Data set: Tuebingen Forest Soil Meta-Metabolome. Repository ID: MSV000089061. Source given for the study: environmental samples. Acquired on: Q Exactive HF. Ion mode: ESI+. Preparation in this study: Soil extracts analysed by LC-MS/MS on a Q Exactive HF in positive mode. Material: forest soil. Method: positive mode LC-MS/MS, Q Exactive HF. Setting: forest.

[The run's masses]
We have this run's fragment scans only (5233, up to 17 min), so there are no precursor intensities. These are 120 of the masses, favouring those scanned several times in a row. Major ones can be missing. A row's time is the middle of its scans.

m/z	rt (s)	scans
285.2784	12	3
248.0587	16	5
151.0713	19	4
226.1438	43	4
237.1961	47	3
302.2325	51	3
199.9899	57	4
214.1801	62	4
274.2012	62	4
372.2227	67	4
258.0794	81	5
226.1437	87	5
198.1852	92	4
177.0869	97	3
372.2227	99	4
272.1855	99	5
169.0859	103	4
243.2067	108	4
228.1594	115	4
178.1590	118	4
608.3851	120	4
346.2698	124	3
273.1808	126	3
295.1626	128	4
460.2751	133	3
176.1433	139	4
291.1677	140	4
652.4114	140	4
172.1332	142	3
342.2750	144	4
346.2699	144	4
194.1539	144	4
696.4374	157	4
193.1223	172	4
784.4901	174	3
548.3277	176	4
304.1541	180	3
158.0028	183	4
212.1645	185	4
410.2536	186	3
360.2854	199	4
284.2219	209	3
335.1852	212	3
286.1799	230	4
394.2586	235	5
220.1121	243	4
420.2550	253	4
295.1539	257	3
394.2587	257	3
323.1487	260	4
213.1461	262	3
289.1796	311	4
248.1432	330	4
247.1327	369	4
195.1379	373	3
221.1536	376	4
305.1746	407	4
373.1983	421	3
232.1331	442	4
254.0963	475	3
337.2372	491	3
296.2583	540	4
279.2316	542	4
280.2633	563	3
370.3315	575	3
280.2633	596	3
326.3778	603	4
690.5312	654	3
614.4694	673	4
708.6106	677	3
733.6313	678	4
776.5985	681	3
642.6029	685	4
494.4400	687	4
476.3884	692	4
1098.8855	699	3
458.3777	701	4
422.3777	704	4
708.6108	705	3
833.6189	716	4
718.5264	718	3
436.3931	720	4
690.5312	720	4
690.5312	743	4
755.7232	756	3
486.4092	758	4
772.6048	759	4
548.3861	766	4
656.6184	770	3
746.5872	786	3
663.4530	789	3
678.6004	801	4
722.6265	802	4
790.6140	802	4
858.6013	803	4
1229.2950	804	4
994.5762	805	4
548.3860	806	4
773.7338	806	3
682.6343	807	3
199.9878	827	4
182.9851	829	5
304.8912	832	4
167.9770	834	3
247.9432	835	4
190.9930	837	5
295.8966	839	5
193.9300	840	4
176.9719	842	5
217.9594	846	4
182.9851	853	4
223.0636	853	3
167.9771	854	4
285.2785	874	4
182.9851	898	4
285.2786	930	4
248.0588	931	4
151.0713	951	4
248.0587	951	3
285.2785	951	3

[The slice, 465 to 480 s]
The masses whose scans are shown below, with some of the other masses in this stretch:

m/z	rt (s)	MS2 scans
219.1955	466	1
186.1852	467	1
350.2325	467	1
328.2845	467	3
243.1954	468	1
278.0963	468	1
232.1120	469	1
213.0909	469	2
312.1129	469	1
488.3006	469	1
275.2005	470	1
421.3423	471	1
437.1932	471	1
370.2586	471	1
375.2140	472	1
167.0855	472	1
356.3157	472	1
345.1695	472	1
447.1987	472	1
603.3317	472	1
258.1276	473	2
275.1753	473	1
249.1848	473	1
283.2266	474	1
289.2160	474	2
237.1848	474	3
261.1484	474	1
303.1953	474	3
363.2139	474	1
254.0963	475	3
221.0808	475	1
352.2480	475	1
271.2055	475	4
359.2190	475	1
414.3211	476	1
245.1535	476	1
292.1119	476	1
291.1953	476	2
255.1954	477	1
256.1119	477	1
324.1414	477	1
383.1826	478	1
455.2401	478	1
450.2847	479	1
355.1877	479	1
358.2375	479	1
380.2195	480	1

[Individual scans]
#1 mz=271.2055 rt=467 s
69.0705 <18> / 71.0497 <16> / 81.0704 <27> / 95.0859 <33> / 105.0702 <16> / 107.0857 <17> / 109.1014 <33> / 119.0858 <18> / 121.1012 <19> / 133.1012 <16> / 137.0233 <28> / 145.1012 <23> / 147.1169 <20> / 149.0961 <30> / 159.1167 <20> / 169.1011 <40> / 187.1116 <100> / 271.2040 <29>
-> Composition C19H27O+; not identified further. Estimated probability 1.00.
Annotated peaks:
271.2040 = precursor
187.1116 = C13H15O+ (C6H12 lost)
169.1011 = C13H13+ (C6H14O lost)
149.0961 = C10H13O+ (C9H14 lost)
119.0858 = C9H11+ (C10H16O lost)
109.1014 = C8H13+ (C11H14O lost)
107.0857 = C8H11+ (C11H16O lost)
105.0702 = C8H9+ (C11H18O lost)
95.0859 = C7H11+ (C12H16O lost)
81.0704 = C6H9+ (C13H18O lost)
71.0497 = C4H7O+
69.0705 = C5H9+

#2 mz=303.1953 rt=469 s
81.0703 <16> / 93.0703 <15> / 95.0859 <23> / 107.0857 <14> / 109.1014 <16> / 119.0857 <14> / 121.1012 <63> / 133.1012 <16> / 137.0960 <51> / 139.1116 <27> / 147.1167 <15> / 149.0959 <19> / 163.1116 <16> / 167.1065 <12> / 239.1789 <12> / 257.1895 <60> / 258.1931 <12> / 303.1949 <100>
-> C19H27O3+; most likely C19H26O3 as [M+H]+. No structure assigned. Estimated probability 0.80. Likely class: Prenol lipids.
Annotated peaks:
303.1949 = precursor
257.1895 = C18H25O+ (CH2O2 lost)
239.1789 = C18H23+ (CH2O2 + H2O lost)
167.1065 = C10H15O2+ (C9H12O lost)
163.1116 = C11H15O+ (C8H12O2 lost)
149.0959 = C10H13O+ (C9H14O2 lost)
139.1116 = C9H15O+ (C10H12O2 lost)
137.0960 = C9H13O+ (C10H14O2 lost)
119.0857 = C9H11+ (C10H16O3 lost)
109.1014 = C8H13+ (C11H14O3 lost)
107.0857 = C8H11+ (C11H16O3 lost)
95.0859 = C7H11+
93.0703 = C7H9+
81.0703 = C6H9+
Chance of each structure for C19H26O3 [M+H]+:
CC1(C(=O)O)CCCC2(C)C3=CCC4CC3(CCC12)CC4=O (0.14)
CC12CCCC3(COC1=O)C1CCC4CC1(CCC23)CC4=O (0.10)
CC12CCCC3(OC1=O)C2CCC12CC(=O)C(CCC13C)C2 (0.05)
other (0.71)

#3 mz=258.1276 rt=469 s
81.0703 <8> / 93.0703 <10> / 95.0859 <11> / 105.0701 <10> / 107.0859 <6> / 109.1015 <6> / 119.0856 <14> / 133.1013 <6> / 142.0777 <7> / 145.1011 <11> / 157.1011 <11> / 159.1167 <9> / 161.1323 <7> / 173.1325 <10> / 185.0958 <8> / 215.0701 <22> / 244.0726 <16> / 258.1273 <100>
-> Low-mass fragments fit 119.0856 C9H11+, 109.1015 C8H13+, 107.0859 C8H11+, 105.0701 C8H9+, 95.0859 C7H11+, 93.0703 C7H9+, 81.0703 C6H9+. No formula scored well. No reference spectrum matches.

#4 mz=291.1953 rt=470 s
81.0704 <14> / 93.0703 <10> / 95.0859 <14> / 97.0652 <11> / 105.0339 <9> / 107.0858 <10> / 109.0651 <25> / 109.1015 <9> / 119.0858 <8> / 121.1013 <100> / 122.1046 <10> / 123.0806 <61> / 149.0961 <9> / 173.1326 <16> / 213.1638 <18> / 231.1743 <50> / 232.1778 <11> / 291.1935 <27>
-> Composition C18H27O3+; not identified further. Estimated probability 1.00.
Annotated peaks:
291.1935 = precursor
231.1743 = C16H23O+ (C2H4O2 lost)
213.1638 = C16H21+ (C2H6O3 lost)
173.1326 = C13H17+ (C5H10O3 lost)
149.0961 = C10H13O+ (C8H14O2 lost)
123.0806 = C8H11O+ (C10H16O2 lost)
119.0858 = C9H11+ (C9H16O3 lost)
109.1015 = C8H13+ (C10H14O3 lost)
109.0651 = C7H9O+ (C11H18O2 lost)
107.0858 = C8H11+ (C10H16O3 lost)
105.0339 = C7H5O+ (C11H22O2 lost)
97.0652 = C6H9O+ (C12H18O2 lost)
95.0859 = C7H11+ (C11H16O3 lost)
93.0703 = C7H9+ (C11H18O3 lost)
81.0704 = C6H9+

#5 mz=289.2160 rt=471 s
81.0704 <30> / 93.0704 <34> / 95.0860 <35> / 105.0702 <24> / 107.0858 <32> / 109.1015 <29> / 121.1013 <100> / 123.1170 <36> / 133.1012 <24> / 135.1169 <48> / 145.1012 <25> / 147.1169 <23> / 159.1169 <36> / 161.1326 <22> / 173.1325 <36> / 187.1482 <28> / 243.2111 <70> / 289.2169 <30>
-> Composition C19H29O2+; not identified further. Estimated probability 1.00.
Annotated peaks:
289.2169 = precursor
243.2111 = C18H27+ (CH2O2 lost)
187.1482 = C14H19+ (C5H10O2 lost)
173.1325 = C13H17+ (C6H12O2 lost)
161.1326 = C12H17+ (C7H12O2 lost)
135.1169 = C10H15+ (C9H14O2 lost)
123.1170 = C9H15+ (C10H14O2 lost)
109.1015 = C8H13+ (C11H16O2 lost)
107.0858 = C8H11+ (C11H18O2 lost)
105.0702 = C8H9+ (C11H20O2 lost)
95.0860 = C7H11+ (C12H18O2 lost)
93.0704 = C7H9+ (C12H20O2 lost)
81.0704 = C6H9+

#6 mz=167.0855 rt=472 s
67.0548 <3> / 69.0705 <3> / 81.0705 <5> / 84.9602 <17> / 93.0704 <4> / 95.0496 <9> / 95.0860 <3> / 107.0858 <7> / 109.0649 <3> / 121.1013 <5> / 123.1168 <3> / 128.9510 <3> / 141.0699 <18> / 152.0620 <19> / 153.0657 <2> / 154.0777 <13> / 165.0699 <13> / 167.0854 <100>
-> Composition C13H11+; not identified further.

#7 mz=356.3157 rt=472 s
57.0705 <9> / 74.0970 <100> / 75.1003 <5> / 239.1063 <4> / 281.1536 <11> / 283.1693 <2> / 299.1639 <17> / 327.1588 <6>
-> C21H42NO3+; most likely C21H41NO3 as [M+H]+. No structure assigned. Estimated probability 0.72.
Annotated peaks:
74.0970 = C4H12N+
57.0705 = C4H9+

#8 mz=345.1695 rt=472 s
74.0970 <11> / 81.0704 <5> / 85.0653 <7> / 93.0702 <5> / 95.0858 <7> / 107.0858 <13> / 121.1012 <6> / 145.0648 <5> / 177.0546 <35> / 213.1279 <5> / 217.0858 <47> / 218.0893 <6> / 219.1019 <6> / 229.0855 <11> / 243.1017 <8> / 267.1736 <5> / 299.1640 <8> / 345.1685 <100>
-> Composition C20H25O5+; not identified further. Estimated probability 1.00.
Annotated peaks:
345.1685 = precursor
299.1640 = C19H23O3+ (CH2O2 lost)
243.1017 = C15H15O3+ (C5H10O2 lost)
229.0855 = C14H13O3+ (C6H12O2 lost)
219.1019 = C13H15O3+ (C7H10O2 lost)
217.0858 = C13H13O3+ (C7H12O2 lost)
213.1279 = C15H17O+ (C5H8O4 lost)
177.0546 = C10H9O3+ (C10H16O2 lost)
145.0648 = C10H9O+
107.0858 = C8H11+
95.0858 = C7H11+
93.0702 = C7H9+
85.0653 = C5H9O+
81.0704 = C6H9+

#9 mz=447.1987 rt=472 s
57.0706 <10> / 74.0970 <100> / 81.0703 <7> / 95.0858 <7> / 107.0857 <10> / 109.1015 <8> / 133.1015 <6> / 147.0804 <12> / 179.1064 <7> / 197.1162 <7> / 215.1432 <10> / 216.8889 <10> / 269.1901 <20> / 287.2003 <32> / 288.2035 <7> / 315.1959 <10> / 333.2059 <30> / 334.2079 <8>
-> Best ion formula, uncertain: C22H32NaO8+. Another ion of the same compound would help confirm this. Estimated probability 0.63.
Annotated peaks:
333.2059 = C20H29O4+ (C2H3NaO4 lost)
315.1959 = C20H27O3+ (C2H5NaO5 lost)
287.2003 = C19H27O2+ (C3H5NaO6 lost)
269.1901 = C19H25O+ (C3H7NaO7 lost)
215.1432 = C15H19O+
179.1064 = C11H15O2+
147.0804 = C10H11O+
109.1015 = C8H13+
107.0857 = C8H11+
95.0858 = C7H11+
81.0703 = C6H9+
57.0706 = C4H9+

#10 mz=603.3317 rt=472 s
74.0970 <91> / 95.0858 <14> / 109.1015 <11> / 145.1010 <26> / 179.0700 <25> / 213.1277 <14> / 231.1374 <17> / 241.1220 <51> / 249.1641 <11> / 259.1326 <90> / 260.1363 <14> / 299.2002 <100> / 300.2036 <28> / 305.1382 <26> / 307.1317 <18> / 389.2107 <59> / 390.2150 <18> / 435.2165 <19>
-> Low-mass fragments fit 109.1015 C8H13+, 95.0858 C7H11+, 74.0970 C4H12N+. No formula scored well. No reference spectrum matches.

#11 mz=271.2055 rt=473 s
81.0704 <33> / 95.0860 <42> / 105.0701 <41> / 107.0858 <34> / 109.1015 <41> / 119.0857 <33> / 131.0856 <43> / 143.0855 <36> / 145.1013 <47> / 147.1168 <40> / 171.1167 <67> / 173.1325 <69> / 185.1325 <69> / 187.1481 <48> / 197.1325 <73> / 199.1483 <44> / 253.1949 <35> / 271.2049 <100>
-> Composition C19H27O+; not identified further. Estimated probability 1.00.
Annotated peaks:
271.2049 = precursor
253.1949 = C19H25+ (H2O lost)
199.1483 = C15H19+ (C4H8O lost)
197.1325 = C15H17+ (C4H10O lost)
187.1481 = C14H19+ (C5H8O lost)
185.1325 = C14H17+ (C5H10O lost)
173.1325 = C13H17+ (C6H10O lost)
171.1167 = C13H15+ (C6H12O lost)
143.0855 = C11H11+ (C8H16O lost)
119.0857 = C9H11+ (C10H16O lost)
109.1015 = C8H13+ (C11H14O lost)
107.0858 = C8H11+ (C11H16O lost)
105.0701 = C8H9+ (C11H18O lost)
95.0860 = C7H11+ (C12H16O lost)
81.0704 = C6H9+ (C13H18O lost)

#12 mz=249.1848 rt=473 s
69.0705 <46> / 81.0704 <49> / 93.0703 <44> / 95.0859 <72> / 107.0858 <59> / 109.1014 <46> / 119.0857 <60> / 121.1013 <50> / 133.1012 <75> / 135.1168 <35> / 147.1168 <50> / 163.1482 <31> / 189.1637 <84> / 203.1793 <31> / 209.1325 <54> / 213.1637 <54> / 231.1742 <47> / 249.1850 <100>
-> Composition C16H25O2+; not identified further. Estimated probability 1.00.
Annotated peaks:
249.1850 = precursor
231.1742 = C16H23O+ (H2O lost)
213.1637 = C16H21+ (2 H2O lost)
203.1793 = C15H23+ (CH2O2 lost)
189.1637 = C14H21+ (C2H4O2 lost)
163.1482 = C12H19+ (C4H6O2 lost)
135.1168 = C10H15+ (C6H10O2 lost)
119.0857 = C9H11+ (C7H14O2 lost)
109.1014 = C8H13+ (C8H12O2 lost)
107.0858 = C8H11+ (C8H14O2 lost)
95.0859 = C7H11+ (C9H14O2 lost)
93.0703 = C7H9+ (C9H16O2 lost)
81.0704 = C6H9+ (C10H16O2 lost)
69.0705 = C5H9+ (C11H16O2 lost)

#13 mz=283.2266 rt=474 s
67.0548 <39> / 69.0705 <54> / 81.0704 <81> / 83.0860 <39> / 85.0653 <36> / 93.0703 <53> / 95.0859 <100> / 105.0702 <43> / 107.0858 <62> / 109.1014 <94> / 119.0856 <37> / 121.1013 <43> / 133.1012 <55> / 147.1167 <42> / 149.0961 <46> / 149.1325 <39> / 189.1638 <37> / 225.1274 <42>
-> C17H31O3+; most likely C17H30O3 as [M+H]+. No structure assigned. Estimated probability 0.85.
Annotated peaks:
189.1638 = C14H21+
149.1325 = C11H17+ (C6H14O3 lost)
149.0961 = C10H13O+
119.0856 = C9H11+
109.1014 = C8H13+ (C9H18O3 lost)
107.0858 = C8H11+ (C9H20O3 lost)
105.0702 = C8H9+
95.0859 = C7H11+ (C10H20O3 lost)
93.0703 = C7H9+ (C10H22O3 lost)
85.0653 = C5H9O+ (C12H22O2 lost)
83.0860 = C6H11+
81.0704 = C6H9+
69.0705 = C5H9+
67.0548 = C5H7+

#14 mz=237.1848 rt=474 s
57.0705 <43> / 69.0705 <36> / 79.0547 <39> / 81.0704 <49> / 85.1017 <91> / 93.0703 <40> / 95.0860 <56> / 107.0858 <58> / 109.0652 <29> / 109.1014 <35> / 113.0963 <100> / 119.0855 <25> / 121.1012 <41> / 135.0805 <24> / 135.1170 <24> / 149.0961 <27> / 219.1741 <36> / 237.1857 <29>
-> Composition C15H25O2+; not identified further. Estimated probability 0.99.
Annotated peaks:
237.1857 = precursor
219.1741 = C15H23O+ (H2O lost)
149.0961 = C10H13O+ (C5H12O lost)
135.1170 = C10H15+ (C5H10O2 lost)
135.0805 = C9H11O+ (C6H14O lost)
119.0855 = C9H11+ (C6H14O2 lost)
113.0963 = C7H13O+ (C8H12O lost)
109.1014 = C8H13+ (C7H12O2 lost)
109.0652 = C7H9O+ (C8H16O lost)
107.0858 = C8H11+ (C7H14O2 lost)
95.0860 = C7H11+ (C8H14O2 lost)
93.0703 = C7H9+ (C8H16O2 lost)
85.1017 = C6H13+ (C9H12O2 lost)
81.0704 = C6H9+ (C9H16O2 lost)
79.0547 = C6H7+ (C9H18O2 lost)
69.0705 = C5H9+ (C10H16O2 lost)
57.0705 = C4H9+ (C11H16O2 lost)

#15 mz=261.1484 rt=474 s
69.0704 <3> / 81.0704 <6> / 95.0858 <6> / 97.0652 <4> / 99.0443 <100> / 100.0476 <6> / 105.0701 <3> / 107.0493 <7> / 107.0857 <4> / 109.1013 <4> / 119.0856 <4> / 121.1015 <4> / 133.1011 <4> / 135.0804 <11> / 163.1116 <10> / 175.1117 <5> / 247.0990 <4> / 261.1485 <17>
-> Composition C16H21O3+; not identified further. Estimated probability 0.98.
Annotated peaks:
261.1485 = precursor
175.1117 = C12H15O+ (C4H6O2 lost)
163.1116 = C11H15O+ (C5H6O2 lost)
135.0804 = C9H11O+ (C7H10O2 lost)
107.0493 = C7H7O+ (C9H14O2 lost)
99.0443 = C5H7O2+ (C11H14O lost)
95.0858 = C7H11+ (C9H10O3 lost)
81.0704 = C6H9+ (C10H12O3 lost)

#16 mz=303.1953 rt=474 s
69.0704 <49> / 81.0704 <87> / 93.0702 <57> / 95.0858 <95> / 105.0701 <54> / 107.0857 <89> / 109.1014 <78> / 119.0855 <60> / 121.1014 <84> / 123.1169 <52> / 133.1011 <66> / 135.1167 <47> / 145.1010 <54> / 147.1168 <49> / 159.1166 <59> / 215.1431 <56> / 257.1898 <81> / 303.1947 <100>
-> Composition C19H27O3+; not identified further. Estimated probability 1.00.
Annotated peaks:
303.1947 = precursor
257.1898 = C18H25O+ (CH2O2 lost)
215.1431 = C15H19O+ (C4H8O2 lost)
135.1167 = C10H15+ (C9H12O3 lost)
123.1169 = C9H15+ (C10H12O3 lost)
119.0855 = C9H11+ (C10H16O3 lost)
109.1014 = C8H13+ (C11H14O3 lost)
107.0857 = C8H11+ (C11H16O3 lost)
105.0701 = C8H9+ (C11H18O3 lost)
95.0858 = C7H11+
93.0702 = C7H9+
81.0704 = C6H9+
69.0704 = C5H9+

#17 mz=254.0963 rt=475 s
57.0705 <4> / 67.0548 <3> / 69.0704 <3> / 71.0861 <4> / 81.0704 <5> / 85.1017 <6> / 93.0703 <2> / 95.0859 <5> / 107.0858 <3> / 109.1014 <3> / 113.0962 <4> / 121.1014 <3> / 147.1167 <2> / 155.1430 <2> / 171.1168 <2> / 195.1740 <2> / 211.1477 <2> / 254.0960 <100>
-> Low-mass fragments fit 113.0962 C7H13O+, 109.1014 C8H13+, 107.0858 C8H11+, 95.0859 C7H11+, 93.0703 C7H9+, 85.1017 C6H13+, 81.0704 C6H9+, 71.0861 C5H11+, 69.0704 C5H9+, 67.0548 C5H7+. No formula scored well. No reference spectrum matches.

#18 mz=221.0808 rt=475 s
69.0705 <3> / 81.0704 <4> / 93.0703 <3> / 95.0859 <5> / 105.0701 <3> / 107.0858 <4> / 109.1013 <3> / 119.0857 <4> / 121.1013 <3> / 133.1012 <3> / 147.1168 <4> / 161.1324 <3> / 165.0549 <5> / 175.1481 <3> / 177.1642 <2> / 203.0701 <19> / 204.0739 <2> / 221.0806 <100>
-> Composition C12H13O4+; not identified further. Estimated probability 1.00.
Annotated peaks:
221.0806 = precursor
203.0701 = C12H11O3+ (H2O lost)
165.0549 = C9H9O3+ (C3H4O lost)
119.0857 = C9H11+ (C3H2O4 lost)
107.0858 = C8H11+ (C4H2O4 lost)
105.0701 = C8H9+ (C4H4O4 lost)
93.0703 = C7H9+ (C5H4O4 lost)
81.0704 = C6H9+ (C6H4O4 lost)
69.0705 = C5H9+ (C7H4O4 lost)

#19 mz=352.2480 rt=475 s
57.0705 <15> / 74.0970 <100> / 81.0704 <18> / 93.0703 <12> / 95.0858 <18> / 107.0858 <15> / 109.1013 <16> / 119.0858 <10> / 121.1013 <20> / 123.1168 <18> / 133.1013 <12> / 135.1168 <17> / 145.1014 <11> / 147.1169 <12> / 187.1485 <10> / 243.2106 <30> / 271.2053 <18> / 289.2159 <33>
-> Composition C20H34NO4+; not identified further. Estimated probability 1.00.
Annotated peaks:
289.2159 = C19H29O2+ (CH5NO2 lost)
271.2053 = C19H27O+
243.2106 = C18H27+ (C2H7NO4 lost)
187.1485 = C14H19+ (C6H15NO4 lost)
135.1168 = C10H15+
123.1168 = C9H15+
119.0858 = C9H11+
109.1013 = C8H13+
107.0858 = C8H11+
95.0858 = C7H11+
93.0703 = C7H9+
81.0704 = C6H9+
57.0705 = C4H9+

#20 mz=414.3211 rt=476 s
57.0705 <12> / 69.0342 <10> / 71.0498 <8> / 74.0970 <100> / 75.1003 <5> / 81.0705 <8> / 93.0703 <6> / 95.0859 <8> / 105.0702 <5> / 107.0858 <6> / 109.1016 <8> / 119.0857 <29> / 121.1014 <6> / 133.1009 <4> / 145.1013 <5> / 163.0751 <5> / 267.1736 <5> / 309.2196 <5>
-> Best ion formula, uncertain: C23H44NO5+. Estimated probability 0.87.
Annotated peaks:
163.0751 = C10H11O2+
119.0857 = C9H11+
109.1016 = C8H13+
107.0858 = C8H11+
105.0702 = C8H9+
95.0859 = C7H11+
93.0703 = C7H9+
81.0705 = C6H9+
74.0970 = C4H12N+
71.0498 = C4H7O+
69.0342 = C4H5O+
57.0705 = C4H9+
Chance of each structure for C23H40O5 [M+NH4]+:
Pimilprost, CCCCC(C)CC(O)C=CC1C(O)CC2CC(CCOCC(=O)OC)CC21 (0.10)
other (0.90)

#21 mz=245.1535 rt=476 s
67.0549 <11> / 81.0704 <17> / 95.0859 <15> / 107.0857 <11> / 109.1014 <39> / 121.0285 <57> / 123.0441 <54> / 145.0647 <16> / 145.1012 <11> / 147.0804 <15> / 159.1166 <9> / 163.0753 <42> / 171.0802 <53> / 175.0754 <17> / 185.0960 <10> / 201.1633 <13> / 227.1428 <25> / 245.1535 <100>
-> Composition C16H21O2+; not identified further. Estimated probability 1.00.
Annotated peaks:
245.1535 = precursor
227.1428 = C16H19O+ (H2O lost)
201.1633 = C15H21+ (CO2 lost)
185.0960 = C13H13O+ (C3H8O lost)
175.0754 = C11H11O2+ (C5H10 lost)
171.0802 = C12H11O+ (C4H10O lost)
163.0753 = C10H11O2+ (C6H10 lost)
147.0804 = C10H11O+ (C6H10O lost)
145.0647 = C10H9O+ (C6H12O lost)
123.0441 = C7H7O2+ (C9H14 lost)
121.0285 = C7H5O2+ (C9H16 lost)
109.1014 = C8H13+ (C8H8O2 lost)
107.0857 = C8H11+ (C8H10O2 lost)
95.0859 = C7H11+ (C9H10O2 lost)
81.0704 = C6H9+ (C10H12O2 lost)
67.0549 = C5H7+ (C11H14O2 lost)

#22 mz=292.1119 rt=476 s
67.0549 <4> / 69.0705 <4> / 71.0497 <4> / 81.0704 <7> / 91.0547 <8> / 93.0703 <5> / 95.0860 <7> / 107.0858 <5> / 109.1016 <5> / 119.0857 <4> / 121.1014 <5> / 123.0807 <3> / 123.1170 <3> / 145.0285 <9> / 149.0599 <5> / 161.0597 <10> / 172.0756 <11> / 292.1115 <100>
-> Low-mass fragments fit 172.0756 C11H10NO+, 123.1170 C9H15+, 123.0807 C8H11O+, 119.0857 C9H11+, 109.1016 C8H13+, 107.0858 C8H11+, 95.0860 C7H11+, 93.0703 C7H9+, 91.0547 C7H7+, 81.0704 C6H9+, 71.0497 C4H7O+. Commonly read as 91.0547 (benzyl or tropylium), though other structures fit. Candidate ion formulas, none certain: C14H18N3O2S+, score 0.12. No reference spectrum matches.

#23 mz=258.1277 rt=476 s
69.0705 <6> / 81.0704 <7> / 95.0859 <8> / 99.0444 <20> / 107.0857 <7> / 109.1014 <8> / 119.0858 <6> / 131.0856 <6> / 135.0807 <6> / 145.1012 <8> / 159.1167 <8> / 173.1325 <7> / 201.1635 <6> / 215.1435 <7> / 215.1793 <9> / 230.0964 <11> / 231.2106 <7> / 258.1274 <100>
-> Precursor loses C2H4 to 230.0964. Low-mass fragments fit 135.0807 C9H11O+, 119.0858 C9H11+, 109.1014 C8H13+, 107.0857 C8H11+, 99.0444 C5H7O2+, 95.0859 C7H11+, 81.0704 C6H9+. No formula scored well. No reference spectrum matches.

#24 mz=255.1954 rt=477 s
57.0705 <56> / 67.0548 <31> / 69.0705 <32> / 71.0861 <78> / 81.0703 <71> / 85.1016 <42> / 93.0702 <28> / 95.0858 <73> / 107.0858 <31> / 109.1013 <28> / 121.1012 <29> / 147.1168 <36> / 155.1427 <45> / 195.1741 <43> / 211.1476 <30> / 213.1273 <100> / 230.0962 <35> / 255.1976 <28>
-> Composition C15H27O3+; not identified further. Estimated probability 1.00.
Annotated peaks:
255.1976 = precursor
195.1741 = C13H23O+ (C2H4O2 lost)
155.1427 = C10H19O+ (C5H8O2 lost)
109.1013 = C8H13+ (C7H14O3 lost)
107.0858 = C8H11+ (C7H16O3 lost)
95.0858 = C7H11+ (C8H16O3 lost)
93.0702 = C7H9+ (C8H18O3 lost)
85.1016 = C6H13+ (C9H14O3 lost)
81.0703 = C6H9+ (C9H18O3 lost)
71.0861 = C5H11+ (C10H16O3 lost)
69.0705 = C5H9+ (C10H18O3 lost)
67.0548 = C5H7+ (C10H20O3 lost)
57.0705 = C4H9+ (C11H18O3 lost)
Chance of each structure for C15H28O4 [M+H-H2O]+:
CCCCCCCCCC(=O)CCC(O)CC(=O)O (in silico) (0.12)
5-[(1S)-1,5-dihydroxyundecyl]oxolan-2-one, CCCCCCC(O)CCCC(O)C1CCC(=O)O1 (0.03)
other (0.85)

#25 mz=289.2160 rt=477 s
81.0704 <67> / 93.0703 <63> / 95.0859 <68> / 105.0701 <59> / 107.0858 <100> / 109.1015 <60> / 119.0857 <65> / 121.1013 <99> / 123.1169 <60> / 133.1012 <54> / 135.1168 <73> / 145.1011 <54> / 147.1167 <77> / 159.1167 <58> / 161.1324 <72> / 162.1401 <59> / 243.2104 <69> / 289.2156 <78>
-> Composition C19H29O2+; not identified further. Estimated probability 1.00. Likely class: Prenol lipids.
Annotated peaks:
289.2156 = precursor
243.2104 = C18H27+ (CH2O2 lost)
162.1401 = C12H18+•
161.1324 = C12H17+ (C7H12O2 lost)
135.1168 = C10H15+ (C9H14O2 lost)
123.1169 = C9H15+ (C10H14O2 lost)
119.0857 = C9H11+ (C10H18O2 lost)
109.1015 = C8H13+ (C11H16O2 lost)
107.0858 = C8H11+ (C11H18O2 lost)
105.0701 = C8H9+ (C11H20O2 lost)
95.0859 = C7H11+ (C12H18O2 lost)
93.0703 = C7H9+ (C12H20O2 lost)
81.0704 = C6H9+

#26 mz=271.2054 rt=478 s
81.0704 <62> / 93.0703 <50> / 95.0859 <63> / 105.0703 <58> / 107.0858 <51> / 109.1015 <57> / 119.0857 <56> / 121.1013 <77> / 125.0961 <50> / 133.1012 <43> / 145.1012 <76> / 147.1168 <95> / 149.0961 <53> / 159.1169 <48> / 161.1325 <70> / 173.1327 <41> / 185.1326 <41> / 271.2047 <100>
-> Composition C19H27O+; not identified further. Estimated probability 1.00.
Annotated peaks:
271.2047 = precursor
185.1326 = C14H17+ (C5H10O lost)
173.1327 = C13H17+ (C6H10O lost)
161.1325 = C12H17+ (C7H10O lost)
149.0961 = C10H13O+ (C9H14 lost)
125.0961 = C8H13O+ (C11H14 lost)
119.0857 = C9H11+ (C10H16O lost)
109.1015 = C8H13+ (C11H14O lost)
107.0858 = C8H11+ (C11H16O lost)
105.0703 = C8H9+ (C11H18O lost)
95.0859 = C7H11+ (C12H16O lost)
93.0703 = C7H9+ (C12H18O lost)
81.0704 = C6H9+ (C13H18O lost)

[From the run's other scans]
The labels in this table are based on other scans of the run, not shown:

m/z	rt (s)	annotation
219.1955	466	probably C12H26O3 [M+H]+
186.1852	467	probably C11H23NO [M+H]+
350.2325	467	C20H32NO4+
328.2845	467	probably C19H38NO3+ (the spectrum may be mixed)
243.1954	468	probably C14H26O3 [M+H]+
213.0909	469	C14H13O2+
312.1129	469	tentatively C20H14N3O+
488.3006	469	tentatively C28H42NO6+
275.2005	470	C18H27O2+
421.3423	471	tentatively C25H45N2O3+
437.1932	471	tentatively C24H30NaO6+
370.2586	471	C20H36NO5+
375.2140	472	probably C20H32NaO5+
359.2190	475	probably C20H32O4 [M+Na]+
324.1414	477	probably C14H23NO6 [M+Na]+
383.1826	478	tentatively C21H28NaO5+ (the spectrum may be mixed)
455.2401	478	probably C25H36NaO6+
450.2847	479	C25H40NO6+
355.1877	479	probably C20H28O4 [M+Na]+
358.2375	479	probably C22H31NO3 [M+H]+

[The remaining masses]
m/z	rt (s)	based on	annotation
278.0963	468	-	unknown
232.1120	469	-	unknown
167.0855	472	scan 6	probably C13H11+
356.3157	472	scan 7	probably C21H41NO3 [M+H]+
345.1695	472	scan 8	C20H25O5+
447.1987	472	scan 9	tentatively C22H32NaO8+
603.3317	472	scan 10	unknown
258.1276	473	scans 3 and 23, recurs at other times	unknown (perhaps background, or a peak's tail)
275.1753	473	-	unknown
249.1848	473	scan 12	C16H25O2+
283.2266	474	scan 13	probably C17H30O3 [M+H]+
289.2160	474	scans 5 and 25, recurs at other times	C19H29O2+ (perhaps background, or a peak's tail)
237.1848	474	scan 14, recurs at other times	C15H25O2+ (perhaps background, or a peak's tail)
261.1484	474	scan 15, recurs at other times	C16H21O3+ (perhaps background, or a peak's tail)
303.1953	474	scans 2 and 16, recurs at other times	probably C19H26O3 [M+H]+ (perhaps background, or a peak's tail)
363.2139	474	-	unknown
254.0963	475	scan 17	unknown
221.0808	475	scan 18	C12H13O4+
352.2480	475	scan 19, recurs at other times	C20H34NO4+ (perhaps background, or a peak's tail)
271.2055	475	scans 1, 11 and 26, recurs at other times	C19H27O+ (perhaps background, or a peak's tail)
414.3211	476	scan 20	tentatively C23H44NO5+
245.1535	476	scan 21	C16H21O2+
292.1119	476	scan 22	unknown
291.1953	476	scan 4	C18H27O3+
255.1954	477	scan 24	C15H27O3+
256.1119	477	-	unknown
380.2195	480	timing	probably [M+Na]+ of the molecule that gives 358.2375 (C22H31NO3)

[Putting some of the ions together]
- At 479 s, 2 masses probably come from one molecule, C22H31NO3: 358.2375 [M+H]+ and 380.2195 [M+Na]+.